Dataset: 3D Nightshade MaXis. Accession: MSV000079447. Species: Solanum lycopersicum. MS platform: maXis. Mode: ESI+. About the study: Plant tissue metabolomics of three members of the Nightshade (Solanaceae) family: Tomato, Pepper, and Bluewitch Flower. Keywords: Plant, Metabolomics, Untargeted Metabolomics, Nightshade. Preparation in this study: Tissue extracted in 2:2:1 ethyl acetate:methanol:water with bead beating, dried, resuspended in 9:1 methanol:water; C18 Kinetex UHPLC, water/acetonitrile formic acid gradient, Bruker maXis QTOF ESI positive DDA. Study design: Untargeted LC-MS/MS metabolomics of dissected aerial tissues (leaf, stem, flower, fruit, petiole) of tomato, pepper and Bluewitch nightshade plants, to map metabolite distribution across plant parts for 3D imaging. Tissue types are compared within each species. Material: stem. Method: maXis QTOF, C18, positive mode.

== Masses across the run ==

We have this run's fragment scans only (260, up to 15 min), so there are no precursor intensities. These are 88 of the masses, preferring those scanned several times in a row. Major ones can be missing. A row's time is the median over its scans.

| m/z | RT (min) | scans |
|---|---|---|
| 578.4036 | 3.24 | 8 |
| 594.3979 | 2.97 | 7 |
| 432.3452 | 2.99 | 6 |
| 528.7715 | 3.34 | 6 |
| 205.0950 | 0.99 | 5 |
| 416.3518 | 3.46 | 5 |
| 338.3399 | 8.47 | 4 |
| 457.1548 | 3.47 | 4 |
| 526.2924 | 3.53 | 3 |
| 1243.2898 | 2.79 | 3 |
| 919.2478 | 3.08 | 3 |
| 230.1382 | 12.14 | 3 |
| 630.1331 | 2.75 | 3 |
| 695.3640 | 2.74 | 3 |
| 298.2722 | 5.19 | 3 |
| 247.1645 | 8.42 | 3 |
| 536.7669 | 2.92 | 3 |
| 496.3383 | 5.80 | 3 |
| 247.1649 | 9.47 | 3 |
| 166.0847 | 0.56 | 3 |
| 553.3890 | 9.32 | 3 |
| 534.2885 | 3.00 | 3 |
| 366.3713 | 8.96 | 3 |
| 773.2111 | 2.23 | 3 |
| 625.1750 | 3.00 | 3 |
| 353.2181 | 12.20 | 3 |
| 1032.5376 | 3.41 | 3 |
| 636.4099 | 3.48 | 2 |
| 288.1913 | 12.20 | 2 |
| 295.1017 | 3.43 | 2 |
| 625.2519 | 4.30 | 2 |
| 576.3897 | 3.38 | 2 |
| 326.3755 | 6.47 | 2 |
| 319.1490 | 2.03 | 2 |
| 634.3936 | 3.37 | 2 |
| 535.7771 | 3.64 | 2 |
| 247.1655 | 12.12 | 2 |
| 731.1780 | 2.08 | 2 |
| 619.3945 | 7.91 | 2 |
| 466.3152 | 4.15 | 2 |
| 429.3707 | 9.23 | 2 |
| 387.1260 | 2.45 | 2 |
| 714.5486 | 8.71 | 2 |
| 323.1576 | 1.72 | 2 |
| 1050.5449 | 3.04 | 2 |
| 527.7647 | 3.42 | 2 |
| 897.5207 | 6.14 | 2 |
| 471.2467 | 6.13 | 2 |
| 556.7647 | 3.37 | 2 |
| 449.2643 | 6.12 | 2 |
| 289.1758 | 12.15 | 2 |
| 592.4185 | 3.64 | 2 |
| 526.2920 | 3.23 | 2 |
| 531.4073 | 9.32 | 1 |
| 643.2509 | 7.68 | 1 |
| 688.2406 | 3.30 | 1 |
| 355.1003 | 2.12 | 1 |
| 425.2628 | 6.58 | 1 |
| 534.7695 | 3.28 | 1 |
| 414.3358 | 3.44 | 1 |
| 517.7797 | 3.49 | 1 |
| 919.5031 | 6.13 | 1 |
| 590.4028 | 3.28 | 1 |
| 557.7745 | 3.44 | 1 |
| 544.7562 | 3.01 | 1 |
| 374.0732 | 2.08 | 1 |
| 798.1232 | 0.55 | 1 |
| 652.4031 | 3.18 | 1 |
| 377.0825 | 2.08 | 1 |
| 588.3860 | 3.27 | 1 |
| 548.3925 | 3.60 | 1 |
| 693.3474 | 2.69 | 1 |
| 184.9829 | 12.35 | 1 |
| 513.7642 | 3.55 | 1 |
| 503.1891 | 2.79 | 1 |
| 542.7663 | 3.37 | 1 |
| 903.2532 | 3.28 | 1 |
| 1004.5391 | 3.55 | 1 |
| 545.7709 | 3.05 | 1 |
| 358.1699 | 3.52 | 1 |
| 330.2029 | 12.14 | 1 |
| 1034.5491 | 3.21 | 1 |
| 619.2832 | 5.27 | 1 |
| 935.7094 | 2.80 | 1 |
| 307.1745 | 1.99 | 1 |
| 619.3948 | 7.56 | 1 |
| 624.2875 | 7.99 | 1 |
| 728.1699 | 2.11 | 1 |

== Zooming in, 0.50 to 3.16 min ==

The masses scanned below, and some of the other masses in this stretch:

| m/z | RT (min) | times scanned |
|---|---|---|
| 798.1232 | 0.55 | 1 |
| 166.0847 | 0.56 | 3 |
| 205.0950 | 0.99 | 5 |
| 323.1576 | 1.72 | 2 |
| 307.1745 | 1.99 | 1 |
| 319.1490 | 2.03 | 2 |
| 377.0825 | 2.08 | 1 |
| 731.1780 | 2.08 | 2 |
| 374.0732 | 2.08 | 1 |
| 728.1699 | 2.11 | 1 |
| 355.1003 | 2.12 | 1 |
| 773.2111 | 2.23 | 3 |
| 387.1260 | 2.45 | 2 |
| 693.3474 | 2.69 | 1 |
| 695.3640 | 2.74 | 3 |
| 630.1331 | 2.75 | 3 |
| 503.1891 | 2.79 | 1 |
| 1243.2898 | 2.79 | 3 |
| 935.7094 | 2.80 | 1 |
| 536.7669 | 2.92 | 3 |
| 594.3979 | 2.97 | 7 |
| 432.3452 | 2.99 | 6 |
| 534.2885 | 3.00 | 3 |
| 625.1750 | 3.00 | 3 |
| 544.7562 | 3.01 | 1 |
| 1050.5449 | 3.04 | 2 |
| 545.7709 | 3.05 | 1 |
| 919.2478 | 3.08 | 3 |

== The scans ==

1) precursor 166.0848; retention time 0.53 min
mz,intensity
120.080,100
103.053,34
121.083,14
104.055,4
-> Putatively Phenylalanine (C9H11NO2, [M+H]+): NC(Cc1ccccc1)C(=O)O.
Peaks: 103.053 = C8H7+ (CH5NO2 lost); 120.080 = C8H10N+ (CH2O2 lost)

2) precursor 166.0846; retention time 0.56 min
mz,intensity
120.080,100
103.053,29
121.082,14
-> [M+H]+, C9H11NO2, NC(Cc1ccccc1)C(=O)O, Phenylalanine [level 2].
Peaks: 103.053 = C8H7+ (CH5NO2 lost); 120.080 = C8H10N+ (CH2O2 lost)

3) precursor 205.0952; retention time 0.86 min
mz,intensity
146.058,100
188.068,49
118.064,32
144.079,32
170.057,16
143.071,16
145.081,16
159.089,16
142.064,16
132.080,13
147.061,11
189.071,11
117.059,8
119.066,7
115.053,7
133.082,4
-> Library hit: Tryptophan; C11H12N2O2; [M+H]+; NC(Cc1c[nH]c2ccccc12)C(=O)O.
Peaks: 115.053 = C9H7+ (C2H6N2O2 lost); 118.064 = C8H8N+ (C3H5NO2 lost); 132.080 = C9H10N+ (C2H3NO2 lost); 142.064 = C10H8N+ (CH5NO2 lost); 144.079 = C10H10N+ (CH3NO2 lost); 146.058 = C9H8NO+ (C2H5NO lost); 170.057 = C11H8NO+ (H2O + NH3 lost); 188.068 = C11H10NO2+ (NH3 lost)

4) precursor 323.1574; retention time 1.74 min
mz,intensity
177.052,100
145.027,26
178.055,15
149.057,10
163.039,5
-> C16H23N2O5+; most likely C16H22N2O5 as [M+H]+. No structure assigned. Estimated probability 0.99. Likely class: Cinnamic acids and derivatives.
Peaks: 145.027 = C9H5O2+; 149.057 = C9H9O2+; 177.052 = C10H9O3+
Ranked candidates for C16H22N2O5 [M+H]+: Feruloyl lysine, COc1cc(C=CC(=O)NCCCCC(N)C(=O)O)ccc1O (in silico), p=0.12; COc1cc(C=CC(=O)NC(CCCCN)C(=O)O)ccc1O (in silico), p=0.03; other, p=0.85

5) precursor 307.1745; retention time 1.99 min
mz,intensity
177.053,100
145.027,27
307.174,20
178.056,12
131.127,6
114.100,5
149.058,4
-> Likely Feruloyl agmatine, COc1cc(C=CC(=O)NCCCCNC(=N)N)ccc1O (C15H22N4O3, [M+H]+). Estimated probability 0.86. Likely class: Cinnamic acids and derivatives.
Peaks: 114.100 = C5H12N3+; 131.127 = C5H15N4+; 145.027 = C9H5O2+; 149.058 = C9H9O2+; 177.053 = C10H9O3+ feruloyl acylium; 307.174 = C15H23N4O3+ (precursor)
Ranked candidates for C15H22N4O3 [M+H]+: Feruloyl agmatine, COc1cc(C=CC(=O)NCCCCNC(=N)N)ccc1O, p=0.86; other, p=0.14

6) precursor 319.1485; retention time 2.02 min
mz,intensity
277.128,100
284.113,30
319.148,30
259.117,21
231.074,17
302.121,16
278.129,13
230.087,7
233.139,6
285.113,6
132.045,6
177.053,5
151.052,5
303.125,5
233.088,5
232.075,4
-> Tentative composition C14H19N6O3+. Estimated probability 0.77.
Peaks: 177.053 = C10H9O3+; 231.074 = C12H11N2O3+ (C2H8N4 lost); 233.139 = C12H17N4O+ (C2H2N2O2 lost); 259.117 = C13H15N4O2+ (CH4N2O lost); 277.128 = C13H17N4O3+ (CH2N2 lost); 284.113 = C14H14N5O2+ (H2O + NH3 lost); 302.121 = C14H16N5O3+ (NH3 lost); 319.148 = C14H19N6O3+ (precursor)

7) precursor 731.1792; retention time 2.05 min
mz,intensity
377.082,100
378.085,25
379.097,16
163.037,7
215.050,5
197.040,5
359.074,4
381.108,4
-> Composition C32H36NaO18+; not identified further. Estimated probability 1.00. Likely class: Organooxygen compounds.
Peaks: 163.037 = C9H7O3+; 197.040 = C7H10NaO5+; 215.050 = C7H12NaO6+

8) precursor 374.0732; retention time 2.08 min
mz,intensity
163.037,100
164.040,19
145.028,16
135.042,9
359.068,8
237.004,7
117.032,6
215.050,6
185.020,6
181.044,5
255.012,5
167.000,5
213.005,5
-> Formula candidates: C13H17N3O8P+ 0.30.

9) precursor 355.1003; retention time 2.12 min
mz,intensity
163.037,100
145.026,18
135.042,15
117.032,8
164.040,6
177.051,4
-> [M+H]+, C16H18O9, O=C(C=Cc1ccc(O)c(O)c1)OC1CC(O)(C(=O)O)CC(O)C1O, Chlorogenic Acid [level 2] Alternative with the same formula: Cryptochlorogenic acid (O=C(C=Cc1ccc(O)c(O)c1)OC1C(O)CC(O)(C(=O)O)CC1O).
Peaks: 117.032 = C8H5O+; 135.042 = C8H7O2+; 145.026 = C9H5O2+; 163.037 = C9H7O3+

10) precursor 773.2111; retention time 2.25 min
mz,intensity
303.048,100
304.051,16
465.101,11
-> Tentatively CC1OC(OCC2OC(Oc3cc(O)c4c(=O)c(OC5OC(CO)C(O)C(O)C5O)c(-c5ccc(O)c(O)c5)oc4c3)C(O)C(O)C2O)C(O)C(O)C1O or a related isomer (C33H40O21, [M+H]+). Estimated probability 0.53.
Peaks: 303.048 = C15H11O7+

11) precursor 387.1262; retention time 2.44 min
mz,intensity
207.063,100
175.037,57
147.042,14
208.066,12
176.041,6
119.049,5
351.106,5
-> C17H23O10+; most likely C17H22O10 as [M+H]+. No structure assigned. Estimated probability 0.99.
Peaks: 119.049 = C8H7O+; 147.042 = C9H7O2+; 175.037 = C10H7O3+; 207.063 = C11H11O4+; 351.106 = C17H19O8+ (2 H2O lost)
Ranked candidates for C17H22O10 [M+H]+: COc1cc(C=CC(=O)OCC2OC(O)C(O)C(O)C2O)cc(OC)c1O, p=0.11; Sinapoylhexoside, COc1cc(C=CC(=O)OC2OC(CO)C(O)C(O)C2O)cc(OC)c1O, p=0.10; other, p=0.79

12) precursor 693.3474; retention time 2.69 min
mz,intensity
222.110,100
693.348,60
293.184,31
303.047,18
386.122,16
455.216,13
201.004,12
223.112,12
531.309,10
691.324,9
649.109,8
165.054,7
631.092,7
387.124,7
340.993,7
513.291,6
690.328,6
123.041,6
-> Tentatively O=C(C=Cc1ccc(O)c(O)c1)NCCCN(CCCCNCCCNC(=O)CCc1ccc(O)c(O)c1)C(=O)CCc1ccc(O)c(O)c1 (C37H48N4O9, [M+H]+). This scan alone may not settle the call. Estimated probability 0.68.
Peaks: 165.054 = C9H9O3+; 222.110 = C12H16NO3+; 293.184 = C16H25N2O3+; 386.122 = C20H20NO7+; 693.348 = C37H49N4O9+ (precursor)
Ranked candidates for C37H48N4O9 [M+H]+: O=C(C=Cc1ccc(O)c(O)c1)NCCCN(CCCCNCCCNC(=O)CCc1ccc(O)c(O)c1)C(=O)CCc1ccc(O)c(O)c1, p=0.68; other, p=0.32

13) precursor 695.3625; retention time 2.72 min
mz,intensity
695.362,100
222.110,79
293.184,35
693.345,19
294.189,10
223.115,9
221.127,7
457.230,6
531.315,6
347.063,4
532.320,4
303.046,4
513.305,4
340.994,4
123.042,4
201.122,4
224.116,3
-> C37H51N4O9+; most likely C37H50N4O9 as [M+H]+. No structure assigned. Estimated probability 0.95.
Peaks: 123.042 = C7H7O2+; 201.122 = C9H17N2O3+; 221.127 = C12H17N2O2+; 222.110 = C12H16NO3+; 293.184 = C16H25N2O3+; 347.063 = C19H11N2O5+; 695.362 = C37H51N4O9+ (precursor)
Ranked candidates for C37H50N4O9 [M+H]+: NCCCN(CCCCN(CCCNC(=O)CCc1ccc(O)c(O)c1)C(=O)CCc1ccc(O)c(O)c1)C(=O)CCc1ccc(O)c(O)c1, p=0.19; O=C(CCc1ccc(O)c(O)c1)NCCCNCCCCN(CCCNC(=O)CCc1ccc(O)c(O)c1)C(=O)CCc1ccc(O)c(O)c1 (in silico), p=0.19; other, p=0.62

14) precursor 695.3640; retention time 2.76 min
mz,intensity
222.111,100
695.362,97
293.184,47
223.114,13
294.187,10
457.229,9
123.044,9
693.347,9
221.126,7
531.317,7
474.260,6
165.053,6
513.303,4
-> C37H51N4O9+; most likely C37H50N4O9 as [M+H]+. No structure assigned. Estimated probability 0.99.
Peaks: 123.044 = C7H7O2+; 165.053 = C9H9O3+; 221.126 = C12H17N2O2+; 222.111 = C12H16NO3+; 293.184 = C16H25N2O3+; 474.260 = C30H36NO4+; 531.317 = C33H43N2O4+; 695.362 = C37H51N4O9+ (precursor)
Ranked candidates for C37H50N4O9 [M+H]+: NCCCN(CCCCN(CCCNC(=O)CCc1ccc(O)c(O)c1)C(=O)CCc1ccc(O)c(O)c1)C(=O)CCc1ccc(O)c(O)c1, p=0.19; O=C(CCc1ccc(O)c(O)c1)NCCCNCCCCN(CCCNC(=O)CCc1ccc(O)c(O)c1)C(=O)CCc1ccc(O)c(O)c1 (in silico), p=0.19; other, p=0.62

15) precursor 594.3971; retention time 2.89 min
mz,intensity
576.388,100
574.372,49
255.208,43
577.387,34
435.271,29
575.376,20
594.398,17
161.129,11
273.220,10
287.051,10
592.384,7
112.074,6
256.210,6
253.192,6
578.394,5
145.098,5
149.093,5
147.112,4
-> C33H56NO8+; most likely C33H55NO8 as [M+H]+. No structure assigned. Estimated probability 0.91. Likely class: Steroids and steroid derivatives.
Peaks: 112.074 = C6H10NO+; 253.192 = C19H25+; 255.208 = C19H27+; 273.220 = C19H29O+; 287.051 = C15H11O6+; 435.271 = C25H39O6+; 576.388 = C33H54NO7+ (H2O lost); 594.398 = C33H56NO8+ (precursor)
Ranked candidates for C33H55NO8 [M+H]+: CC1CNC2(OC3CC4C5CCC6CC(OC7OC(CO)C(O)C(O)C7O)CCC6(C)C5CCC4(C)C3C2C)C(O)C1 (in silico), p=0.18; other, p=0.82

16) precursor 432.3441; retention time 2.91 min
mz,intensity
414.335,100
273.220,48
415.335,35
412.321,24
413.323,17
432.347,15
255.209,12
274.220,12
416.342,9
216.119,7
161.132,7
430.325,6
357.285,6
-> C27H46NO3+; most likely C27H45NO3 as [M+H]+. No structure assigned. Estimated probability 0.98.
Peaks: 161.132 = C12H17+; 255.209 = C19H27+; 273.220 = C19H29O+; 414.335 = C27H44NO2+ (H2O lost); 432.347 = C27H46NO3+ (precursor)
Ranked candidates for C27H45NO3 [M+H]+: CC1CNC2(OC3CC4C5CCC6CC(O)CCC6(C)C5CCC4(C)C3C2C)C(O)C1, p=0.18; Peimine, CC1CCC2N(C1)CC1C3CC4C(CC(O)C5CC(O)CCC54C)C3CCC1C2(C)O, p=0.09; CC1CNC2C(C)C3C(CC4C5CCC6CC(O)CCC6(C)C5CCC43C)OC2(O)C1, p=0.09; CC1CNC2(CC1O)OC1CC3C4CCC5CC(O)CCC5(C)C4CCC3(C)C1C2C, p=0.04; other, p=0.60

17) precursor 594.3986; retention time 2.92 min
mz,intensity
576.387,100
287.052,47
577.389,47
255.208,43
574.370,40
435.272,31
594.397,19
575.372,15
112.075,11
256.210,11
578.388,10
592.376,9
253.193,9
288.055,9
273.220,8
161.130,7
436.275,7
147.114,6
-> C33H56NO8+; most likely C33H55NO8 as [M+H]+. No structure assigned. Estimated probability 0.90. Likely class: Steroids and steroid derivatives.
Peaks: 112.075 = C6H10NO+; 161.130 = C12H17+; 253.193 = C19H25+; 255.208 = C19H27+; 273.220 = C19H29O+; 287.052 = C15H11O6+; 435.272 = C25H39O6+; 576.387 = C33H54NO7+ (H2O lost); 594.397 = C33H56NO8+ (precursor)
Ranked candidates for C33H55NO8 [M+H]+: CC1CNC2(OC3CC4C5CCC6CC(OC7OC(CO)C(O)C(O)C7O)CCC6(C)C5CCC4(C)C3C2C)C(O)C1 (in silico), p=0.18; other, p=0.82

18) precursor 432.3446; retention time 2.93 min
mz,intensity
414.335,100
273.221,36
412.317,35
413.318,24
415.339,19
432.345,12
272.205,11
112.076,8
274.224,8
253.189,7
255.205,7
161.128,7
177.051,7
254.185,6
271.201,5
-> C27H46NO3+; most likely C27H45NO3 as [M+H]+. No structure assigned. Estimated probability 0.95. Likely class: Steroids and steroid derivatives.
Peaks: 271.201 = C19H27O+; 273.221 = C19H29O+; 414.335 = C27H44NO2+ (H2O lost); 432.345 = C27H46NO3+ (precursor)
Ranked candidates for C27H45NO3 [M+H]+: CC1CNC2(OC3CC4C5CCC6CC(O)CCC6(C)C5CCC4(C)C3C2C)C(O)C1, p=0.18; Peimine, CC1CCC2N(C1)CC1C3CC4C(CC(O)C5CC(O)CCC54C)C3CCC1C2(C)O, p=0.09; CC1CNC2C(C)C3C(CC4C5CCC6CC(O)CCC6(C)C5CCC43C)OC2(O)C1, p=0.09; CC1CNC2(CC1O)OC1CC3C4CCC5CC(O)CCC5(C)C4CCC3(C)C1C2C, p=0.04; other, p=0.60

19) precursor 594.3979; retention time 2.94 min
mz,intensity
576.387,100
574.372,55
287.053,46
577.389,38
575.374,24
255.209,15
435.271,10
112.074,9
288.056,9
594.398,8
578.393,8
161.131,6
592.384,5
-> Tentative composition C33H56NO8+. Estimated probability 0.85. Likely class: Steroids and steroid derivatives.
Peaks: 112.074 = C6H10NO+; 161.131 = C12H17+; 255.209 = C19H27+; 287.053 = C15H11O6+; 435.271 = C25H39O6+; 576.387 = C33H54NO7+ (H2O lost); 594.398 = C33H56NO8+ (precursor)

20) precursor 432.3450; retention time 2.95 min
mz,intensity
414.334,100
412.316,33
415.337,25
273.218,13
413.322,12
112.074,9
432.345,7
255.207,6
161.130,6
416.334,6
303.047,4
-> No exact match. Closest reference: 22,26-Imino-5alpha-cholestan-3beta,16beta-diol, CC1CCC(C(C)C2C(O)CC3C4CCC5CC(O)CCC5(C)C4CCC32C)NC1 ([M+H]+ 418.3680), shifted by +13.9793 (+O -H2). Ion C27H46NO3+, neutral C27H45NO3. The formula is firmer than the structure.
Peaks: 161.130 = C12H17+; 255.207 = C19H27+; 273.218 = C19H29O+; 414.334 = C27H44NO2+ (H2O lost); 432.345 = C27H46NO3+ (precursor)

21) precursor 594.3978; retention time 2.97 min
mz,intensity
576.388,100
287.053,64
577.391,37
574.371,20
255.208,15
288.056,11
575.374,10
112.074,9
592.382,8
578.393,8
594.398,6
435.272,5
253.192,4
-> Tentative composition C33H56NO8+. Estimated probability 0.85. Likely class: Steroids and steroid derivatives.
Peaks: 112.074 = C6H10NO+; 253.192 = C19H25+; 255.208 = C19H27+; 287.053 = C15H11O6+; 435.272 = C25H39O6+; 576.388 = C33H54NO7+ (H2O lost); 594.398 = C33H56NO8+ (precursor)

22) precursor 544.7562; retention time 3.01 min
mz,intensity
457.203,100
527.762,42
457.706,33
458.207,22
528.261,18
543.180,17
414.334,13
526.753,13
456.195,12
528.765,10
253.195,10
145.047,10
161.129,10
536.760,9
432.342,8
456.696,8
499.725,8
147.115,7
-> Fragments with one fitting formula: 147.115 C11H15+.

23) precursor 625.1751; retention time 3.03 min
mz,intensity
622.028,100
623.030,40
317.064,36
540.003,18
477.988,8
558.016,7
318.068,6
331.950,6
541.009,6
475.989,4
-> Composition C28H33O16+; not identified further. Much of the strong signal is not assigned to this ion.

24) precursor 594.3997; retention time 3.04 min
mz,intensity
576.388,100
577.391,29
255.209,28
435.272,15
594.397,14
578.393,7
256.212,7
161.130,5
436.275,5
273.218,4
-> C33H56NO8+; most likely C33H55NO8 as [M+H]+. No structure assigned. Estimated probability 0.94. Likely class: Steroids and steroid derivatives.
Peaks: 161.130 = C12H17+; 255.209 = C19H27+; 273.218 = C19H29O+; 435.272 = C25H39O6+; 576.388 = C33H54NO7+ (H2O lost); 594.397 = C33H56NO8+ (precursor)
Ranked candidates for C33H55NO8 [M+H]+: CC1CNC2(OC3CC4C5CCC6CC(OC7OC(CO)C(O)C(O)C7O)CCC6(C)C5CCC4(C)C3C2C)C(O)C1 (in silico), p=0.18; other, p=0.82

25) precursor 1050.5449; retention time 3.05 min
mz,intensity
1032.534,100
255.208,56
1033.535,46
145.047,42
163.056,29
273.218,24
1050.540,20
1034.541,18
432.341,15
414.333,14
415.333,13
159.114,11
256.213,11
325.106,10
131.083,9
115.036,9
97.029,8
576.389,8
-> C50H84NO22+; most likely C50H83NO22 as [M+H]+. No structure assigned. Estimated probability 0.94.
Peaks: 145.047 = C6H9O4+; 255.208 = C19H27+; 273.218 = C19H29O+; 325.106 = C19H17O5+; 414.333 = C27H44NO2+; 415.333 = C31H43+; 432.341 = C27H46NO3+; 1032.534 = C50H82NO21+ (H2O lost)
Ranked candidates for C50H83NO22 [M+H]+: Lycoperoside H, CC1CNC2C(C)C3C(CC4C5CCC6CC(OC7OC(CO)C(OC8OC(CO)C(O)C(OC9OCC(O)C(O)C9O)C8OC8OC(CO)C(O)C(O)C8O)C(O)C7O)CCC6(C)C5CCC43C)OC2(O)C1, p=0.18; CC1CNC2(OC3CC4C5CCC6CC(OC7OC(CO)C(OC8OC(CO)C(O)C(OC9OCC(O)C(O)C9O)C8OC8OC(CO)C(O)C(O)C8O)C(O)C7O)CCC6(C)C5CCC4(C)C3C2C)C(O)C1 (in silico), p=0.15; other, p=0.67

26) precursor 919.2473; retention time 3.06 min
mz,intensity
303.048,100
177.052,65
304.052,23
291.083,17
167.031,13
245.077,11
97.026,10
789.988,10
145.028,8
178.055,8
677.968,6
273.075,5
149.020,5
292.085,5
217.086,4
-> Composition C42H47O23+; not identified further. Estimated probability 1.00.
Peaks: 97.026 = C5H5O2+; 145.028 = C9H5O2+; 167.031 = C8H7O4+; 177.052 = C10H9O3+; 245.077 = C14H13O4+; 273.075 = C15H13O5+; 291.083 = C15H15O6+; 303.048 = C15H11O7+

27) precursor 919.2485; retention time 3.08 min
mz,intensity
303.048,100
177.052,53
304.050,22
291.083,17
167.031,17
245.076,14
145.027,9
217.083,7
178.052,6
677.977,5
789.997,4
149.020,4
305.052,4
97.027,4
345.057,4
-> Composition C42H47O23+; not identified further. Estimated probability 1.00. Likely class: Flavonoids.
Peaks: 97.027 = C5H5O2+; 145.027 = C9H5O2+; 167.031 = C8H7O4+; 177.052 = C10H9O3+; 217.083 = C13H13O3+; 245.076 = C14H13O4+; 291.083 = C15H15O6+; 303.048 = C15H11O7+; 345.057 = C17H13O8+

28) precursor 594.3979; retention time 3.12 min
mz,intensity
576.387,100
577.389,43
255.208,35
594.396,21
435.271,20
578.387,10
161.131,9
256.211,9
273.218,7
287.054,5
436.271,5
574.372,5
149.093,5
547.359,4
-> C33H56NO8+; most likely C33H55NO8 as [M+H]+. No structure assigned. Estimated probability 0.93. Likely class: Steroids and steroid derivatives.
Peaks: 161.131 = C12H17+; 255.208 = C19H27+; 273.218 = C19H29O+; 287.054 = C15H11O6+; 435.271 = C25H39O6+; 547.359 = C32H51O7+ (CH5NO lost); 576.387 = C33H54NO7+ (H2O lost); 594.396 = C33H56NO8+ (precursor)
Ranked candidates for C33H55NO8 [M+H]+: CC1CNC2(OC3CC4C5CCC6CC(OC7OC(CO)C(O)C(O)C7O)CCC6(C)C5CCC4(C)C3C2C)C(O)C1 (in silico), p=0.18; other, p=0.82

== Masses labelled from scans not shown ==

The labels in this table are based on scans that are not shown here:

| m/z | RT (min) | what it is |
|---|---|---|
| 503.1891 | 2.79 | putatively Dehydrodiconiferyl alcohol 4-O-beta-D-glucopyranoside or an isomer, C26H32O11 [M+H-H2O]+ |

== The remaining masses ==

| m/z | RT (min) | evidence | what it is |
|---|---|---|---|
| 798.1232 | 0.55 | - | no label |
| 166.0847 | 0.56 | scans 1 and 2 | putatively Phenylalanine, C9H11NO2 [M+H]+ |
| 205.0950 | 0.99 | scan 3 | putatively Tryptophan, C11H12N2O2 [M+H]+ |
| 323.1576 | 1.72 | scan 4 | probably C16H22N2O5 [M+H]+ |
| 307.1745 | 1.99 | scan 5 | likely Feruloyl agmatine, C15H22N4O3 [M+H]+ |
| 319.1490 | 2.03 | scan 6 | tentatively C14H19N6O3+ |
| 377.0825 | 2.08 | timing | probably [M+Na]+ of the molecule that gives 355.1003 (putatively Chlorogenic Acid or an isomer) |
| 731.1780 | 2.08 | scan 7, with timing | probably [2M+Na]+ of the molecule that gives 355.1003 (putatively Chlorogenic Acid or an isomer) |
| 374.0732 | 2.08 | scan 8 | no label |
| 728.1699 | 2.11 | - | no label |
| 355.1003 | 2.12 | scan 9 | putatively Chlorogenic Acid or an isomer, C16H18O9 [M+H]+ |
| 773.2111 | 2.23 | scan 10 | tentatively CC1OC(OCC2OC(Oc3cc(O)c4c(=O)c(OC5OC(CO)C(O)C(O)C5O)c(-c5ccc(O)c(O)c5)oc4c3)C(O)C(O)C2O)C(O)C(O)C1O or an isomer, C33H40O21 [M+H]+ |
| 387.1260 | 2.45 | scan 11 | probably C17H22O10 [M+H]+ |
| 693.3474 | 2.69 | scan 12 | tentatively O=C(C=Cc1ccc(O)c(O)c1)NCCCN(CCCCNCCCNC(=O)CCc1ccc(O)c(O)c1)C(=O)CCc1ccc(O)c(O)c1, C37H48N4O9 [M+H]+ |
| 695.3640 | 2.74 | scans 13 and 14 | probably C37H50N4O9 [M+H]+ |
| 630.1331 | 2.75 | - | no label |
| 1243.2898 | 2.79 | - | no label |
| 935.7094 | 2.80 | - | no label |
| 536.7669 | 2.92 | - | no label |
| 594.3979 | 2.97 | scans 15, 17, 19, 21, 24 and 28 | probably C33H55NO8 [M+H]+ |
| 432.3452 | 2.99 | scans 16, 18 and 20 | probably C27H45NO3 [M+H]+ |
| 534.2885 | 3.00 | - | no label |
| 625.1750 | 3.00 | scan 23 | probably C28H33O16+ (the spectrum may be mixed) |
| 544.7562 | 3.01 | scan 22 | no label |
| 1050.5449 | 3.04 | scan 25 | probably C50H83NO22 [M+H]+ |
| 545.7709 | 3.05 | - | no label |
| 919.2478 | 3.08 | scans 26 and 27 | C42H47O23+ |

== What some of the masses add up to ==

- At 2.12 min, 3 masses probably come from one molecule, putatively Chlorogenic Acid or an isomer (C16H18O9): 355.1003 [M+H]+, 377.0825 [M+Na]+ and 731.1780 [2M+Na]+.